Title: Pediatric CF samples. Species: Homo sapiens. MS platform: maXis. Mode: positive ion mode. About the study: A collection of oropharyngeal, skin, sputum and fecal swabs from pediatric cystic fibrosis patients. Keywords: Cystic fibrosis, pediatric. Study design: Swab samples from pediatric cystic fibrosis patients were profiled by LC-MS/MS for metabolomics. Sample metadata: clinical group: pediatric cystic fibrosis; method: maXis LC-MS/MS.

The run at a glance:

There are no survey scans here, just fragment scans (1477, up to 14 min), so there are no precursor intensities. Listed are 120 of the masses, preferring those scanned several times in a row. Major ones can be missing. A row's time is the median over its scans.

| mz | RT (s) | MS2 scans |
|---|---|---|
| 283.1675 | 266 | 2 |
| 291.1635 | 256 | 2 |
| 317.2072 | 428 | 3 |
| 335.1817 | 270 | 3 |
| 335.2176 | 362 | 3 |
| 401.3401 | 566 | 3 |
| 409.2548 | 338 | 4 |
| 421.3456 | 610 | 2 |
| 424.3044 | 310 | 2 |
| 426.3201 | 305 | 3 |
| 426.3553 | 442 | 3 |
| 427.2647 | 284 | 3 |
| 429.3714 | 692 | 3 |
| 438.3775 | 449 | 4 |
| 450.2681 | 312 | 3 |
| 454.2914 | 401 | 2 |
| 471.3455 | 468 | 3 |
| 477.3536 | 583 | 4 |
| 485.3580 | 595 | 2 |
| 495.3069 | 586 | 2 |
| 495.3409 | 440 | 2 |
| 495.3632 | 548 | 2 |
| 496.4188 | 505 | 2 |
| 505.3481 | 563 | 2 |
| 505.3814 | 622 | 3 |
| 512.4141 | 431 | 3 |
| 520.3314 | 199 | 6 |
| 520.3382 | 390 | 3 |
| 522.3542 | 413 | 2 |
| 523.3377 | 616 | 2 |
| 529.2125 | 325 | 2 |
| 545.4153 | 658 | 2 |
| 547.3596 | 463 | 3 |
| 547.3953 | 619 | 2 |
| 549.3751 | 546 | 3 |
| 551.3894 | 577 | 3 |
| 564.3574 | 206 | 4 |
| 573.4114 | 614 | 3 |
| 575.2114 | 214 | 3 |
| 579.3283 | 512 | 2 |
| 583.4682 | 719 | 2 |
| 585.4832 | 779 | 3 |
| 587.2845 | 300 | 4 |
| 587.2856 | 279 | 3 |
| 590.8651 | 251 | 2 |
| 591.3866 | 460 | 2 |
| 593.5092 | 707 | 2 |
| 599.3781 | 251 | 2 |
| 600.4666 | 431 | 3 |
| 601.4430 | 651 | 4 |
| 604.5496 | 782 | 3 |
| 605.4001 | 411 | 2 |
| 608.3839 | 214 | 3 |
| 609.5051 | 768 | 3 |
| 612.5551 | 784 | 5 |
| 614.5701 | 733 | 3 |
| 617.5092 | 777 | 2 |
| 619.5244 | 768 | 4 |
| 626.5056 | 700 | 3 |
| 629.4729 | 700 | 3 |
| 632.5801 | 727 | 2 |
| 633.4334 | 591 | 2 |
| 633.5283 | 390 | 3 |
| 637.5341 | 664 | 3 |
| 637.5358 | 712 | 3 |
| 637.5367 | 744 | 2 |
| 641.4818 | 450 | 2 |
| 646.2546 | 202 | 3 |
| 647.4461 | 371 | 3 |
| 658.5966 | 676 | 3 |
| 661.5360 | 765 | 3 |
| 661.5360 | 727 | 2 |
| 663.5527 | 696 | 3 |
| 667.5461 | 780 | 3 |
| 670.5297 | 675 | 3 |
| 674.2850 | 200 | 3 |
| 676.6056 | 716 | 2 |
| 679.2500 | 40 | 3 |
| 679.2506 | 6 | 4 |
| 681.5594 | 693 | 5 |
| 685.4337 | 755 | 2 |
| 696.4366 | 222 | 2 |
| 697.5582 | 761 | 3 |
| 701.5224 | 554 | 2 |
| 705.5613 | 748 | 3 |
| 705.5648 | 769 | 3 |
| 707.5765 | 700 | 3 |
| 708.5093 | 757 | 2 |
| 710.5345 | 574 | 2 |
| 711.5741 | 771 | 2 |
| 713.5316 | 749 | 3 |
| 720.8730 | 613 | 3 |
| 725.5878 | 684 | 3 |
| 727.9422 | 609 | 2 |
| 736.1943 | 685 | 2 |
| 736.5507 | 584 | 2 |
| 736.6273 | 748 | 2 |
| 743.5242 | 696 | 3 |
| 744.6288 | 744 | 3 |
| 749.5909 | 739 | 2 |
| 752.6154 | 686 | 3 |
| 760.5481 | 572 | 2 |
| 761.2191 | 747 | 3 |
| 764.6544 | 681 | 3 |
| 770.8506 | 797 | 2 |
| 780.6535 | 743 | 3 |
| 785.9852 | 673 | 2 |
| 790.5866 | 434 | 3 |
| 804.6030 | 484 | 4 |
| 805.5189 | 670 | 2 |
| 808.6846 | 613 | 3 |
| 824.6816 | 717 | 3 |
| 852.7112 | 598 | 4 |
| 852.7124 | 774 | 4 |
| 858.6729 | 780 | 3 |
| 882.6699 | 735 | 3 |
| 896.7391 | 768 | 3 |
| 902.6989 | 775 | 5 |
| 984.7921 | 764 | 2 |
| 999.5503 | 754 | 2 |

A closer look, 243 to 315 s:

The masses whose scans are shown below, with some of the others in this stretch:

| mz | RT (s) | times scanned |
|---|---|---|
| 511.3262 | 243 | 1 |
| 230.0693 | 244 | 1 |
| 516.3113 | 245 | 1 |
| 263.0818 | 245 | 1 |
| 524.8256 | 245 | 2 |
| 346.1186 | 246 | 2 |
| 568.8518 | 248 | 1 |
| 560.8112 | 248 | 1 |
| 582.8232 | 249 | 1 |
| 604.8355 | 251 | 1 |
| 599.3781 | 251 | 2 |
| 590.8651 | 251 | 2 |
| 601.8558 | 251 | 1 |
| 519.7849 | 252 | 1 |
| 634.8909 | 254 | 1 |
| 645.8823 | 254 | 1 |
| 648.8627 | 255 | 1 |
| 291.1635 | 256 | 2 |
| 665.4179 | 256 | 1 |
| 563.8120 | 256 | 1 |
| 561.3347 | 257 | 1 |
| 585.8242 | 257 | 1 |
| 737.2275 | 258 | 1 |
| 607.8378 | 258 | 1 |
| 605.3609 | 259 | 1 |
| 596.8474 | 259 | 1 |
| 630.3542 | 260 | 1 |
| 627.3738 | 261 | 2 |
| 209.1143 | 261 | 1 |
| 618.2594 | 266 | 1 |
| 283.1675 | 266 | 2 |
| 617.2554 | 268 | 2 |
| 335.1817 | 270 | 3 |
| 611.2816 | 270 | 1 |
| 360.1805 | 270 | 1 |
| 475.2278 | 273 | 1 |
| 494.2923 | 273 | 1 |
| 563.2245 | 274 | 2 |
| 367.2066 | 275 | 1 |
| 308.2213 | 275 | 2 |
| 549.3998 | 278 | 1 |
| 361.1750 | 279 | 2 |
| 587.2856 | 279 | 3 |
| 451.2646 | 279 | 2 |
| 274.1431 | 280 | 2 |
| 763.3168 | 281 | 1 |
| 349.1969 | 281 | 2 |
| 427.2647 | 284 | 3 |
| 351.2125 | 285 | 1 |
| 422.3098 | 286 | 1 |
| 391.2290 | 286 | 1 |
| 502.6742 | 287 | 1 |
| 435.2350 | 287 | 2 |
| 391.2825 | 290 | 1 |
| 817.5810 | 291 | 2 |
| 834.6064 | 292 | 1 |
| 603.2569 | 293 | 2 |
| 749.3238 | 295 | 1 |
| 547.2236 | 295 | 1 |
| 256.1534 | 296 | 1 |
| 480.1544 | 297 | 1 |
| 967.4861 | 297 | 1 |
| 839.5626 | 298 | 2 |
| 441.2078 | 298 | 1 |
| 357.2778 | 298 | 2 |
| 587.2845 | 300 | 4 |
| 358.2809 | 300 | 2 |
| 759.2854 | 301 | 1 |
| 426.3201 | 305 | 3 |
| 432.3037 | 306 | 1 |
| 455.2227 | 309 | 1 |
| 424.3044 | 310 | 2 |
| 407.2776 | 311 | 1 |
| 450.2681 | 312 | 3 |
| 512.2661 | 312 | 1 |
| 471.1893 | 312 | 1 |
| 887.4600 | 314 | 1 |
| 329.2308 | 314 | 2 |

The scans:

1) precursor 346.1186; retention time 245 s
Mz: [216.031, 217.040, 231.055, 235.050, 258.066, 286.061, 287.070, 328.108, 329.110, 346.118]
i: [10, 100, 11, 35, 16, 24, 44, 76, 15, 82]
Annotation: [M+H]+ of C17H16FN3O4, probably 3-oxociprofloxacin, O=C1CN(c2cc3c(cc2F)c(=O)c(C(=O)O)cn3C2CC2)CCN1.
Ranked candidates for C17H16FN3O4 [M+H]+:
- 3-oxociprofloxacin, O=C1CN(c2cc3c(cc2F)c(=O)c(C(=O)O)cn3C2CC2)CCN1 0.70
- not listed 0.30
Peak formulas, by exact mass:
- 286.061: C14H9FN3O3+ loss of C3H8O
- 287.070: C14H10FN3O3+•
- 328.108: C17H15FN3O3+ loss of H2O
- 346.118: precursor

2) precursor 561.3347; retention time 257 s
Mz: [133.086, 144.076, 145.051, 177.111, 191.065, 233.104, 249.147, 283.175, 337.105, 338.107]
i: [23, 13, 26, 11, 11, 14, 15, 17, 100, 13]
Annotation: Fragments with one fitting formula: 145.051 C7H5N4+, 144.076 C5H10N3O2+, 133.086 C6H13O3+.

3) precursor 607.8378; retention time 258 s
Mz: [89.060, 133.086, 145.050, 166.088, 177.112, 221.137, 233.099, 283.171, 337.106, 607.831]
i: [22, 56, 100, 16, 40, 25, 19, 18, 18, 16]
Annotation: Fragments with one fitting formula: 133.086 C6H13O3+, 89.060 C4H9O2+.

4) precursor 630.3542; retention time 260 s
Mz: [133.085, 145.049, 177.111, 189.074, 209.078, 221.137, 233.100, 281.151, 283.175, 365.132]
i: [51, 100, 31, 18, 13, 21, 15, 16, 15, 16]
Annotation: Unassigned.

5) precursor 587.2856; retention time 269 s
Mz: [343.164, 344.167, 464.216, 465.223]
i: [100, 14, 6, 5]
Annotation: Likely formula C33H38N4O6 ([M+H]+, ion C33H39N4O6+).
Ranked candidates for C33H38N4O6 [M+H]+:
- C=CC1=C(C)C(Cc2[nH]c(C=C3N=C(CC4NC(=O)C(C)=C4C=C)C(C)=C3CCC(=O)O)c(CCC(=O)O)c2C)NC1=O (in silico) 0.13
- not listed 0.87
Peak formulas, by exact mass:
- 343.164: C19H23N2O4+
- 464.216: C26H30N3O5+

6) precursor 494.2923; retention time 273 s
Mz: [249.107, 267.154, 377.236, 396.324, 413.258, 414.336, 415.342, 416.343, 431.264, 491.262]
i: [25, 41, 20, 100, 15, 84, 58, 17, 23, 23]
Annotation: Tentative composition C27H44NO5S+.
Peak formulas, by exact mass:
- 377.236: C19H37O5S+
- 396.324: C27H42NO+ loss of H2O4S
- 413.258: C22H39NO4S+•
- 414.336: C27H44NO2+ loss of SO3
- 431.264: C25H37NO5+•

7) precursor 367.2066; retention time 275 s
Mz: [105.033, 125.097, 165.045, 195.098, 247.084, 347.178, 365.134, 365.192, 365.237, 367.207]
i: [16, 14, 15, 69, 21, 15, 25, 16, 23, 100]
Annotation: Fragments with one fitting formula: 125.097 C8H13O+.

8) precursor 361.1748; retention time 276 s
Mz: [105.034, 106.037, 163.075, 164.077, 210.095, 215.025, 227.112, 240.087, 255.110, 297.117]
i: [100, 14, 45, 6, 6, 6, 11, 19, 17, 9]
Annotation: Tentative composition C19H25N2O5+. This spectrum alone may not be enough to confirm it.
Peak formulas, by exact mass:
- 105.034: C7H5O+
- 163.075: C10H11O2+
- 240.087: C11H14NO5+
- 255.110: C12H17NO5+•

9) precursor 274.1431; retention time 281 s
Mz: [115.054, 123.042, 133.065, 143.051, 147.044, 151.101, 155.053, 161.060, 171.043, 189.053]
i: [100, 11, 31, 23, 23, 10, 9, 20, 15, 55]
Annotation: Fragments with one fitting formula: 115.054 C9H7+.

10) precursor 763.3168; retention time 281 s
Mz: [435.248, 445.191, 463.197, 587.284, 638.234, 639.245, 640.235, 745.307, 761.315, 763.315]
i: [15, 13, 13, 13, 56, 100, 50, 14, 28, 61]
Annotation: Mass differences fit H2O to 745.307, C6H8O6 to 587.284.

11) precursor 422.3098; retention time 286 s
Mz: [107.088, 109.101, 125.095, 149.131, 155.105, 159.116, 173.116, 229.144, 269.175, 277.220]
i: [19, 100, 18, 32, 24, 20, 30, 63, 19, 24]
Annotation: Fragments with one fitting formula: 109.101 C8H13+.

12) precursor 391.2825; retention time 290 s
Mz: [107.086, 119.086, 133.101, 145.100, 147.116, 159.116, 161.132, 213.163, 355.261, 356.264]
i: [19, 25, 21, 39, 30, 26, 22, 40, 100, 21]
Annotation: Level 2: cholic acid | C24H40O5 | [M+H-H2O]+ | CC(CCC(=O)O)C1CCC2C3C(O)CC4CC(O)CCC4(C)C3CC(O)C12C The spectrum does not separate it from 3a,4b,7a-trihydroxy-5b-cholanoic acid (CC(CCC(=O)O)C1CCC2C3C(O)CC4C(O)C(O)CCC4(C)C3CCC12C).
Peak formulas, by exact mass:
- 107.086: C8H11+
- 119.086: C9H11+
- 133.101: C10H13+
- 145.100: C11H13+
- 147.116: C11H15+
- 159.116: C12H15+
- 161.132: C12H17+
- 213.163: C16H21+
- 355.261: C24H35O2+ loss of 2 H2O

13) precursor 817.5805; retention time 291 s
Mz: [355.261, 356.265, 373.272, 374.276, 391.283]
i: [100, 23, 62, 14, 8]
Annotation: Appears at about the same time as scan 12, and together they fit one molecule, C24H40O5, as [M+H-H2O]+ there and [2M+H]+ here. So this ion is probably C48H81O10+.
Peak formulas, by exact mass:
- 355.261: C24H35O2+
- 373.272: C24H37O3+
- 391.283: C24H39O4+

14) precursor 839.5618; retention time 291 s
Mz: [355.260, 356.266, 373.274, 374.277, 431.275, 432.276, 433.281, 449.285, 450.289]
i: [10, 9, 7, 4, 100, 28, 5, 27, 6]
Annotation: Composition C48H80NaO10+; not identified further. Class: Steroids and steroid derivatives.
Peak formulas, by exact mass:
- 355.260: C22H36NaO2+
- 373.274: C24H37O3+
- 431.275: C24H40NaO5+

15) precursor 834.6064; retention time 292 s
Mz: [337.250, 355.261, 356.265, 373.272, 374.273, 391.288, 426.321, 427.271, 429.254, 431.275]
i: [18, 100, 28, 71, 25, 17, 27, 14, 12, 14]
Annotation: Comes out with scan 12, and the two masses fit one molecule, C24H40O5, as [M+H-H2O]+ there and [2M+NH4]+ here. So this ion is probably C48H84NO10+.
Peak formulas, by exact mass:
- 355.261: C24H35O2+
- 373.272: C24H37O3+
- 426.321: C24H44NO5+
- 427.271: C26H37NO4+•

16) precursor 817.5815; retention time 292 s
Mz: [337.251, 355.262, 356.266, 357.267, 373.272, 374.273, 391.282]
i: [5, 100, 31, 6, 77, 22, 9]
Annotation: Appears at about the same time as scan 12, and the two masses fit one molecule, C24H40O5, as [M+H-H2O]+ there and [2M+H]+ here. So this ion is probably C48H81O10+.
Peak formulas, by exact mass:
- 337.251: C24H33O+
- 355.262: C24H35O2+
- 373.272: C24H37O3+

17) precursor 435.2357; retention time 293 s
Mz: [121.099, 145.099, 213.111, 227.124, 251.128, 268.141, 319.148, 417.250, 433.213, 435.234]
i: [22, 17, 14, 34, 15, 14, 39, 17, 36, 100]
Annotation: Unknown.

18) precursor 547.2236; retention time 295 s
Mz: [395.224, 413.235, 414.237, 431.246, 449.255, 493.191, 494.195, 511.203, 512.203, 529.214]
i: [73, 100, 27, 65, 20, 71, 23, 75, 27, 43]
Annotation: Mass differences fit H2O to 529.214, 2 H2O to 511.203.

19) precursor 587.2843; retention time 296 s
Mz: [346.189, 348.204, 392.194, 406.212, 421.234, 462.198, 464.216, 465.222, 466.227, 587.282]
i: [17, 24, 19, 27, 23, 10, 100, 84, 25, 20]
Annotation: Likely formula C33H38N4O6 ([M+H]+, ion C33H39N4O6+). Class: Tetrapyrroles and derivatives.
Ranked candidates for C33H38N4O6 [M+H]+:
- C=CC1=C(C)C(Cc2[nH]c(C=c3[nH]c(=CC4=NC(=O)C(C)C4=CC)c(C)c3CCC(=O)O)c(CCC(=O)O)c2C)NC1=O 0.22
- not listed 0.78
Peak formulas, by exact mass:
- 346.189: C22H24N3O+
- 348.204: C19H28N2O4+•
- 392.194: C20H28N2O6+•
- 406.212: C24H28N3O3+
- 421.234: C22H33N2O6+
- 464.216: C26H30N3O5+
- 587.282: precursor

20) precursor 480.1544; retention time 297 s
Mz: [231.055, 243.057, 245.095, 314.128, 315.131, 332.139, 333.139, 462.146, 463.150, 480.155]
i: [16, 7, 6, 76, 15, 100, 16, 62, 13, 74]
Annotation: Tentatively O=C(O)c1ccccc1C(=O)N1CCN(c2cc3c(cc2F)c(=O)c(C(=O)O)cn3C2CC2)CC1 (C25H22FN3O6, [M+H]+).
Ranked candidates for C25H22FN3O6 [M+H]+:
- O=C(O)c1ccccc1C(=O)N1CCN(c2cc3c(cc2F)c(=O)c(C(=O)O)cn3C2CC2)CC1 0.70
- not listed 0.30
Peak formulas, by exact mass:
- 243.057: C13H8FN2O2+
- 245.095: C18H13O+
- 462.146: C25H21FN3O5+ loss of H2O
- 480.155: precursor

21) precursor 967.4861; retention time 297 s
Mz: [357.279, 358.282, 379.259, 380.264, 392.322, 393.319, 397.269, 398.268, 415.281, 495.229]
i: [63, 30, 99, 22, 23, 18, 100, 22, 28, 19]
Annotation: Composition C48H80NaO14S2+; not identified further. Class: Steroids and steroid derivatives.
Peak formulas, by exact mass:
- 357.279: C24H37O2+
- 379.259: C24H36NaO2+
- 415.281: C24H40NaO4+

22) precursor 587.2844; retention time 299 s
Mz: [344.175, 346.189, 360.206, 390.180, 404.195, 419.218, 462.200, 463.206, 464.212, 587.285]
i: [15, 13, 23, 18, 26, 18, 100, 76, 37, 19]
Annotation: Likely formula C33H38N4O6 ([M+H]+, ion C33H39N4O6+). Class: Tetrapyrroles and derivatives.
Peak formulas, by exact mass:
- 344.175: C22H22N3O+
- 346.189: C19H26N2O4+•
- 360.206: C23H26N3O+
- 390.180: C23H24N3O3+
- 404.195: C24H26N3O3+
- 419.218: C22H31N2O6+
- 462.200: C26H28N3O5+
- 587.285: precursor

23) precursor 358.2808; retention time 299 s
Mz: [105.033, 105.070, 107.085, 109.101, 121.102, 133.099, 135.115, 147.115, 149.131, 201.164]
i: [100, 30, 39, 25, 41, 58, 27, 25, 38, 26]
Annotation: Tentative composition C24H37O2+. What was isolated is the M+1 isotope of that ion.

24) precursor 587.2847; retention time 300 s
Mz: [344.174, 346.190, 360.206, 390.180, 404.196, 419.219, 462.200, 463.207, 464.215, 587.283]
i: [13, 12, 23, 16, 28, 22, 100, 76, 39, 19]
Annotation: Likely formula C33H38N4O6 ([M+H]+, ion C33H39N4O6+). Class: Tetrapyrroles and derivatives.
Ranked candidates for C33H38N4O6 [M+H]+:
- C=CC1=C(C)C(=O)NC1=CC1=NC(=Cc2[nH]c(CC3NC(=O)C(CC)=C3C)c(C)c2CCC(=O)O)C(CCC(=O)O)=C1C (in silico) 0.12
- not listed 0.88
Peak formulas, by exact mass:
- 344.174: C22H22N3O+
- 346.190: C22H24N3O+
- 360.206: C23H26N3O+
- 390.180: C23H24N3O3+
- 404.196: C24H26N3O3+
- 419.219: C22H31N2O6+
- 462.200: C26H28N3O5+
- 587.283: precursor

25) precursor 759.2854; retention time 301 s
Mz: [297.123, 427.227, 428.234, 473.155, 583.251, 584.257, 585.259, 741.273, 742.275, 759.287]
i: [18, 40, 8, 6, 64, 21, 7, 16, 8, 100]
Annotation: Tentative composition C39H43N4O12+. This spectrum alone may not be enough to confirm it.

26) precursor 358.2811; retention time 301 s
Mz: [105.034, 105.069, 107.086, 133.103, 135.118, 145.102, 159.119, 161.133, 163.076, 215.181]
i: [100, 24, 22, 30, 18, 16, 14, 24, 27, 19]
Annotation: Tentative composition C24H37O2+. What was isolated is the M+1 isotope of that ion.

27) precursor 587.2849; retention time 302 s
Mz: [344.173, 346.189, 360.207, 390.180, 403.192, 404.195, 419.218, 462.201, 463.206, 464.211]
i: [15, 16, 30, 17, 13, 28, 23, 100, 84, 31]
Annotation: Likely formula C33H38N4O6 ([M+H]+, ion C33H39N4O6+). Class: Tetrapyrroles and derivatives.
Ranked candidates for C33H38N4O6 [M+H]+:
- C=CC1=C(C)C(=O)NC1=CC1=NC(=Cc2[nH]c(CC3NC(=O)C(CC)=C3C)c(C)c2CCC(=O)O)C(CCC(=O)O)=C1C (in silico) 0.12
- not listed 0.88
Peak formulas, by exact mass:
- 344.173: C19H24N2O4+•
- 346.189: C22H24N3O+
- 360.207: C23H26N3O+
- 390.180: C23H24N3O3+
- 403.192: C26H27O4+
- 404.195: C24H26N3O3+
- 419.218: C22H31N2O6+
- 462.201: C26H28N3O5+

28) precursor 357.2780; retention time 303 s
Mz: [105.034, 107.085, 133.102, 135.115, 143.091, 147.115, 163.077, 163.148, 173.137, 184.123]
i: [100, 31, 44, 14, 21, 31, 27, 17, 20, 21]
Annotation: Tentative composition C24H37O2+.

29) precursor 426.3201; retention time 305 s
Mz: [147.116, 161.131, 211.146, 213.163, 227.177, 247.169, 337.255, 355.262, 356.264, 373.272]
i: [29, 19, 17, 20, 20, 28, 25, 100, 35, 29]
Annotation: Likely formula C24H40O5 ([M+NH4]+, ion C24H44NO5+). Class: Steroids and steroid derivatives. This scan alone may not settle the call.
Ranked candidates for C24H40O5 [M+NH4]+:
- Muricholic acid, CC(CCC(=O)O)C1CCC2C3C(O)C(O)C4CC(O)CCC4(C)C3CCC12C 0.23
- CC(CCC(=O)O)C1CC(O)C2C3CCC4CC(O)CCC4(C)C3C(O)CC12C 0.07
- avicholic acid, CC(CCC(=O)O)C1C(O)CC2C3C(O)CC4CC(O)CCC4(C)C3CCC21C 0.06
- cholic acid, CC(CCC(=O)O)C1CCC2C3C(O)CC4CC(O)CCC4(C)C3CC(O)C12C 0.05
- 1beta,3alpha,7alpha-Trihydroxy-5beta-cholan-24-oic Acid, CC(CCC(=O)O)C1CCC2C3C(O)CC4CC(O)CC(O)C4(C)C3CCC12C 0.04
- not listed 0.55
Peak formulas, by exact mass:
- 147.116: C11H15+
- 161.131: C12H17+
- 213.163: C16H21+
- 355.262: C24H35O2+
- 373.272: C24H37O3+ loss of 2 H2O + NH3

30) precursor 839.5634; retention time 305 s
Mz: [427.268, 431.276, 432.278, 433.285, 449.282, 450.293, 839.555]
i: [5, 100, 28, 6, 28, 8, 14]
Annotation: Composition C48H80NaO10+; not identified further.
Peak formulas, by exact mass:
- 431.276: C24H40NaO5+
- 839.555: precursor

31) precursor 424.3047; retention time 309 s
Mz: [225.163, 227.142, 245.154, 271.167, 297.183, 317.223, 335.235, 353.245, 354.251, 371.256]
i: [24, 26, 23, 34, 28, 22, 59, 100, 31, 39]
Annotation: Composition C24H42NO5+; not identified further.

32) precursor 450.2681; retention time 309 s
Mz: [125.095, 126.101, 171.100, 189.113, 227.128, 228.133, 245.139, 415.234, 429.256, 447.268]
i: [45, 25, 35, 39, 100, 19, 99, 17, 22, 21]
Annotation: Tentative composition C21H40NO9+.
Peak formulas, by exact mass:
- 125.095: C8H13O+
- 227.128: C12H19O4+
- 245.139: C12H21O5+
- 415.234: C21H35O8+ loss of H2O + NH3

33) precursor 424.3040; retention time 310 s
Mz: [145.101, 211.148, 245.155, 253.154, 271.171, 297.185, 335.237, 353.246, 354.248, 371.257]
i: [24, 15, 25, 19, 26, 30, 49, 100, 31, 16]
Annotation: Tentatively 7-Ketodeoxycholic acid, CC(CCC(=O)O)C1CCC2C3C(=O)CC4CC(O)CCC4(C)C3CC(O)C12C (C24H38O5, [M+NH4]+). Class: Steroids and steroid derivatives.
Ranked candidates for C24H38O5 [M+NH4]+:
- 7-Ketodeoxycholic acid, CC(CCC(=O)O)C1CCC2C3C(=O)CC4CC(O)CCC4(C)C3CC(O)C12C 0.64
- not listed 0.36
Peak formulas, by exact mass:
- 145.101: C11H13+
- 211.148: C16H19+
- 335.237: C24H31O+
- 353.246: C24H33O2+
- 371.257: C24H35O3+ loss of 2 H2O + NH3

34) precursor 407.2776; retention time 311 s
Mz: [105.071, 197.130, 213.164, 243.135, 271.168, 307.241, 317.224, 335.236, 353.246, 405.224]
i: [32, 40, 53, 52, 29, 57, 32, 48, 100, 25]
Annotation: Elutes with scan 33, and the two masses fit one molecule, C24H38O5, as [M+NH4]+ there and [M+H]+ here. So this ion is probably C24H39O5+.

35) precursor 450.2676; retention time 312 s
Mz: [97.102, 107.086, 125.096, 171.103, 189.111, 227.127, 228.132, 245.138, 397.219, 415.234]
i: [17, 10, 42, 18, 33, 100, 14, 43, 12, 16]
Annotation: Tentative composition C21H40NO9+.
Peak formulas, by exact mass:
- 97.102: C7H13+
- 107.086: C8H11+
- 125.096: C8H13O+
- 171.103: C12H13N+•
- 189.111: C9H17O4+
- 227.127: C12H19O4+
- 245.138: C12H21O5+
- 415.234: C21H35O8+ loss of H2O + NH3

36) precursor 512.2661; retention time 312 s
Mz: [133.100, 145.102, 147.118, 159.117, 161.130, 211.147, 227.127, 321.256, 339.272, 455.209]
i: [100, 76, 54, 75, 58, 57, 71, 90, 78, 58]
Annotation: Tentative composition C26H42NO7S+.
Ranked candidates:
- CC(CCC(=O)NCC(=O)O)C1CCC2C3CC=C4CC(OS(=O)(=O)O)CCC4(C)C3CCC12C as [M+H]+ 0.14
- CC(CCC(=O)NCC(=O)O)C1CCC2C3C(O)CC4CC(OS(=O)(=O)O)CCC4(C)C3CCC12C as [M+H-H2O]+ 0.03
- not listed 0.83
Peak formulas, by exact mass:
- 133.100: C10H13+
- 145.102: C11H13+
- 159.117: C12H15+
- 211.147: C16H19+
- 227.127: C12H19O4+
- 321.256: C24H33+
- 339.272: C21H39OS+
- 455.209: C23H35O7S+ loss of C3H7N

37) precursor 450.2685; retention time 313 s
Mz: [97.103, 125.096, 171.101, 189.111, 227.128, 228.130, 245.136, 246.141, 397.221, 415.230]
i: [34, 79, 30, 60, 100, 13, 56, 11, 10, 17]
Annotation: Tentative composition C21H40NO9+.
Peak formulas, by exact mass:
- 125.096: C8H13O+
- 171.101: C9H15O3+
- 227.128: C12H19O4+
- 397.221: C21H33O7+ loss of 2 H2O + NH3
- 415.230: C21H35O8+ loss of H2O + NH3

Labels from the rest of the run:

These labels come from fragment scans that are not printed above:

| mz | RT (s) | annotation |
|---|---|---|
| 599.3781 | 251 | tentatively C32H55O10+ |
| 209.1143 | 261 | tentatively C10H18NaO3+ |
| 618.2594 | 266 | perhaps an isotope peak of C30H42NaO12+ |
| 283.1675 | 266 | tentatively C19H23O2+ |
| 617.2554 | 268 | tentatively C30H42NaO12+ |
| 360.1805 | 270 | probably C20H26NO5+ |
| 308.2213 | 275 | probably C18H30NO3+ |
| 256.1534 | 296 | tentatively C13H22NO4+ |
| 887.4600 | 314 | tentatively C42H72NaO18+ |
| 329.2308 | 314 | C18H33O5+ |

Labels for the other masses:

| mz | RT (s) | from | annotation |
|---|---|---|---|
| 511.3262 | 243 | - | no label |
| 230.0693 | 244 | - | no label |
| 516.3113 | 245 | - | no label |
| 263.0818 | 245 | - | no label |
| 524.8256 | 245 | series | likely a PEG-type polymer or detergent, in a series with steps of C2H4O |
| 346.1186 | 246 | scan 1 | likely 3-oxociprofloxacin, C17H16FN3O4 [M+H]+ |
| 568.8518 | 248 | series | likely a PEG-type polymer or detergent, in a series with steps of C2H4O |
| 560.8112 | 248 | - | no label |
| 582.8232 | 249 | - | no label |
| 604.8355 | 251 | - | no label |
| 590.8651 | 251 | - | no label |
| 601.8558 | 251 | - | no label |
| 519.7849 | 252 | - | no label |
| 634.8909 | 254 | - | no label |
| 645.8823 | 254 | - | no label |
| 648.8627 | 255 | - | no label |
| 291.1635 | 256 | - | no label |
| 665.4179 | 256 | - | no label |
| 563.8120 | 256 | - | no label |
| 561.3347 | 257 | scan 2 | no label |
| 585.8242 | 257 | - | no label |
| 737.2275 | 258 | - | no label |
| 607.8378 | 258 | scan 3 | no label |
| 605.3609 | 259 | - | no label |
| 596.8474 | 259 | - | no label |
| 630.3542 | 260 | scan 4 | no label |
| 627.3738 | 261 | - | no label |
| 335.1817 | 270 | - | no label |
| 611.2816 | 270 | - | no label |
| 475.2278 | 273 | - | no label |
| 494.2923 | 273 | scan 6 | tentatively C27H44NO5S+ |
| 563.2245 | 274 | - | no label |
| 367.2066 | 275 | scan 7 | no label |
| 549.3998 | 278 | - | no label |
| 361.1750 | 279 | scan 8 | tentatively C19H25N2O5+ |
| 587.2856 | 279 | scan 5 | probably C33H38N4O6 [M+H]+ |
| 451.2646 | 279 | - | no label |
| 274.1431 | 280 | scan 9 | no label |
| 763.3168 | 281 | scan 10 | no label |
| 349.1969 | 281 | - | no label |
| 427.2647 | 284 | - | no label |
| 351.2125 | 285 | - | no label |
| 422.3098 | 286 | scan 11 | no label |
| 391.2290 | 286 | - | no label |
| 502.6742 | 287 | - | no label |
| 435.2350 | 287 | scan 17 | no label |
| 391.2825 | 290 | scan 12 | putatively cholic acid or an isomer, C24H40O5 [M+H-H2O]+ |
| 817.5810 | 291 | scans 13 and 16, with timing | probably [2M+H]+ of the molecule that gives 391.2825 (putatively cholic acid or an isomer) |
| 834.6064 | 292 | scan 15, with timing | probably [2M+NH4]+ of the molecule that gives 391.2825 (putatively cholic acid or an isomer) |
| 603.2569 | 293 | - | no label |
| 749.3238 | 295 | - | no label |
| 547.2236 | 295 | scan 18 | no label |
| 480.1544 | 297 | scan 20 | tentatively O=C(O)c1ccccc1C(=O)N1CCN(c2cc3c(cc2F)c(=O)c(C(=O)O)cn3C2CC2)CC1, C25H22FN3O6 [M+H]+ |
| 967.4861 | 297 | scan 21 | C48H80NaO14S2+ |
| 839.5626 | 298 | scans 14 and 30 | C48H80NaO10+ |
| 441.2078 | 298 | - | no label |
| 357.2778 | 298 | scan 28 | tentatively C24H37O2+ |
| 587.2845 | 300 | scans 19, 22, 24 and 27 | probably C33H38N4O6 [M+H]+ |
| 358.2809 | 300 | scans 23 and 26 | perhaps an isotope peak of C24H37O2+ |
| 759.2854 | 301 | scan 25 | tentatively C39H43N4O12+ |
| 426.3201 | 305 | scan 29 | probably C24H40O5 [M+NH4]+ |
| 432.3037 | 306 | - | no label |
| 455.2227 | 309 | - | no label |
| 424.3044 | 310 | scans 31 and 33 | tentatively 7-Ketodeoxycholic acid, C24H38O5 [M+NH4]+ |
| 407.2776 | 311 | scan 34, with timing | probably [M+H]+ of the molecule that gives 424.3044 (tentatively 7-Ketodeoxycholic acid) |
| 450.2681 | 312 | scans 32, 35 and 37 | tentatively C21H40NO9+ |
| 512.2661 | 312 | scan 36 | tentatively C26H42NO7S+ |
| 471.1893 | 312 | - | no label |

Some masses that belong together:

- At 290 s, 3 masses probably come from one molecule, putatively cholic acid or an isomer (C24H40O5): 391.2825 [M+H-H2O]+, 817.5810 [2M+H]+ and 834.6064 [2M+NH4]+.
- At 310 s, 2 masses probably come from one molecule, tentatively 7-Ketodeoxycholic acid (C24H38O5): 424.3044 [M+NH4]+ and 407.2776 [M+H]+.